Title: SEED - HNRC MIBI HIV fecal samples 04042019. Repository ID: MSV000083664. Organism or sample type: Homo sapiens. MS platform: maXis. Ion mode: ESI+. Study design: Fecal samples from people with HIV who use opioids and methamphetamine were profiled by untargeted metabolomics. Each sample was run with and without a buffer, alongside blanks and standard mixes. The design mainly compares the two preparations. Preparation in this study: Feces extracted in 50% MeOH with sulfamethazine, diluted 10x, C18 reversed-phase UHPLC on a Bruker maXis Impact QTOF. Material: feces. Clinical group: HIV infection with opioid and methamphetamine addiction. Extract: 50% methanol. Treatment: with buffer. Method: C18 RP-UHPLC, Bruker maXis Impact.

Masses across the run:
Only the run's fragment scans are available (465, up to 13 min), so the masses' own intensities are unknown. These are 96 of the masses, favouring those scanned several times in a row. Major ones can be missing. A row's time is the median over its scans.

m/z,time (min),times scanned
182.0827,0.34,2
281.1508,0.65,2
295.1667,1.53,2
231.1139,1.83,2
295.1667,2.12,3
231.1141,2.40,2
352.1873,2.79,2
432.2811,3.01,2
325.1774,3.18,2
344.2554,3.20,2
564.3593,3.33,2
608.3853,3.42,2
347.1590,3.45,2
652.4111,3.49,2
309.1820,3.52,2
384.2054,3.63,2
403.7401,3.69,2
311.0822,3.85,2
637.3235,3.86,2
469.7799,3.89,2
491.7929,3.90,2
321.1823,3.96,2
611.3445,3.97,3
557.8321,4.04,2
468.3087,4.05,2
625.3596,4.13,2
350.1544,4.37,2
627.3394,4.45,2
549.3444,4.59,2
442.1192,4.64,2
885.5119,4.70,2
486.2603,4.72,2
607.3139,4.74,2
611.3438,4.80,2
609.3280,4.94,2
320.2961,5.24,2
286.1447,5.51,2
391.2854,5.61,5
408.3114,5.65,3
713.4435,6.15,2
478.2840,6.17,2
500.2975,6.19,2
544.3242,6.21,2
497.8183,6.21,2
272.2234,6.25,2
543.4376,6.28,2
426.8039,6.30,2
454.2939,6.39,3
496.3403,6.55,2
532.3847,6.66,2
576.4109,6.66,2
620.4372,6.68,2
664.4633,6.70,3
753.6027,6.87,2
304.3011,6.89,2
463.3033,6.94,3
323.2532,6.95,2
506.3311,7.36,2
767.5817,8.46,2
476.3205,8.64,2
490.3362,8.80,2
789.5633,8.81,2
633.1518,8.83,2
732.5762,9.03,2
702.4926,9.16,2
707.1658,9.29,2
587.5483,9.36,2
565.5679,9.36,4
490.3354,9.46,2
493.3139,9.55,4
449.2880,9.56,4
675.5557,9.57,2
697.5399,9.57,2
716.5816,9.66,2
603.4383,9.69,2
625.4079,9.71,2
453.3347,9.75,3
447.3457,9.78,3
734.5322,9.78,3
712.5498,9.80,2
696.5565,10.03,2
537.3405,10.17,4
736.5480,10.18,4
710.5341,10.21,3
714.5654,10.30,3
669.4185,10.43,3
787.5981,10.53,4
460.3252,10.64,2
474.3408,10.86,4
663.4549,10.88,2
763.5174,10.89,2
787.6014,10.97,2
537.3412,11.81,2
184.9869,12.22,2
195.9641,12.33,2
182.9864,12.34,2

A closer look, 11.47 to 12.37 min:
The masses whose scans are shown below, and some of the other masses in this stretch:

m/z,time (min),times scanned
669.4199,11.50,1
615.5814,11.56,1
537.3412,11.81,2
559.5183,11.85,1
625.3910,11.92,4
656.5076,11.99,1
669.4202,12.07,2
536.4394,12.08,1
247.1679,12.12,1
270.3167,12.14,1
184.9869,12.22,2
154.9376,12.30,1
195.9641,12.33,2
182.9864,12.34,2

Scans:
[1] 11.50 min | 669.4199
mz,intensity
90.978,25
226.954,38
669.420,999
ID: Ion formula C34H62NaO11+; adduct and structure open. Another ion of the same compound would help confirm this.

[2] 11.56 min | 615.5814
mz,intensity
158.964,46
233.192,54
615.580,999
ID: Likely inorganic or metal-containing ion. This scan alone may not settle the call.

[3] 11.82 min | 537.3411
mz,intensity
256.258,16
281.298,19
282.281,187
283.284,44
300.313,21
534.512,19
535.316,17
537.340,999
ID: Tentative composition C28H50NaO8+. Another ion of the same compound would help confirm this.

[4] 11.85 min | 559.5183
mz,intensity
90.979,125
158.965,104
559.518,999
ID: Likely inorganic or metal-containing ion. This scan alone may not settle the call.

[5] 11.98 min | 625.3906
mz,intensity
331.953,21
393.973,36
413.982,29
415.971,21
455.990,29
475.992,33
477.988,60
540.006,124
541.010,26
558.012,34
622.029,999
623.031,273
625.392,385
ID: Ion formula C32H58NaO10+; adduct and structure open. Another ion of the same compound would help confirm this. Much of the strong signal is not assigned to this ion.

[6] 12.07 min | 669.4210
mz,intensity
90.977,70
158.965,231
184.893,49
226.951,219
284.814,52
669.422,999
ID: Ion formula C34H62NaO11+; adduct and structure open. Another ion of the same compound would help confirm this.

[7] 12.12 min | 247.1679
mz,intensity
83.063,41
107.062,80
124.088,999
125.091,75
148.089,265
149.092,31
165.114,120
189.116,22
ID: Tentative composition C12H19N6+.
Annotated peaks: m/z 165.114 C8H13N4+ | m/z 148.089 C8H10N3+ | m/z 124.088 C6H10N3+ | m/z 107.062 C6H7N2+

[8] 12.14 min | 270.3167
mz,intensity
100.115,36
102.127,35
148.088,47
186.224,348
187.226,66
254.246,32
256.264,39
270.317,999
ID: Ion formula C18H40N+; adduct and structure open. Class: Organonitrogen compounds. This scan alone may not settle the call.
Annotated peaks: m/z 270.317 precursor | m/z 186.224 C12H28N+ | m/z 102.127 C6H16N+

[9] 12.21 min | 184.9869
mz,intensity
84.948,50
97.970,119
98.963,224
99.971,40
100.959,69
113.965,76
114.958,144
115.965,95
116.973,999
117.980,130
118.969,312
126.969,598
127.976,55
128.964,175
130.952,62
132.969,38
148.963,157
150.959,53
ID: Likely inorganic or metal-containing ion.

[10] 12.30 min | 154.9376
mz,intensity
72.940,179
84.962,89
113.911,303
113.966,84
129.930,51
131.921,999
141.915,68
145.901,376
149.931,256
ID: Likely inorganic or metal-containing ion.

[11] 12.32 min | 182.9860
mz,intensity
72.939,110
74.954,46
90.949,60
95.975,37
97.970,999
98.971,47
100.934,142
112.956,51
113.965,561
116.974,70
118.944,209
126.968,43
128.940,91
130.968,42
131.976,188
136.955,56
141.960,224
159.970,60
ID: Likely inorganic or metal-containing ion.

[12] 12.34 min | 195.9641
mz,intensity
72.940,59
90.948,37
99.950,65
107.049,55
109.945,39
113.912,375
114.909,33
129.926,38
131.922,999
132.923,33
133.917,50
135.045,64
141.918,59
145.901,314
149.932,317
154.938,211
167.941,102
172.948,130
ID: Likely inorganic or metal-containing ion.

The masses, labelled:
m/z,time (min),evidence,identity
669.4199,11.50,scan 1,probably C34H62NaO11+
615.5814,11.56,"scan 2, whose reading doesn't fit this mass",unlabelled
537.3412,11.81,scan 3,tentatively C28H50NaO8+
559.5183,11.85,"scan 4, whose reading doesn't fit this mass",unlabelled
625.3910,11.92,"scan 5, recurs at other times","probably C32H58NaO10+ (the spectrum may be mixed) (perhaps background, or a peak's tail)"
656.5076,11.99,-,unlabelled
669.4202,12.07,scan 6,probably C34H62NaO11+
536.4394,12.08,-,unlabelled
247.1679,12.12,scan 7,tentatively C12H19N6+
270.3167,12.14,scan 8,probably C18H40N+
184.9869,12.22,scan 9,probably an inorganic or metal-containing ion
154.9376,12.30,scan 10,probably an inorganic or metal-containing ion
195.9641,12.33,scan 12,probably an inorganic or metal-containing ion
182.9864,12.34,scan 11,probably an inorganic or metal-containing ion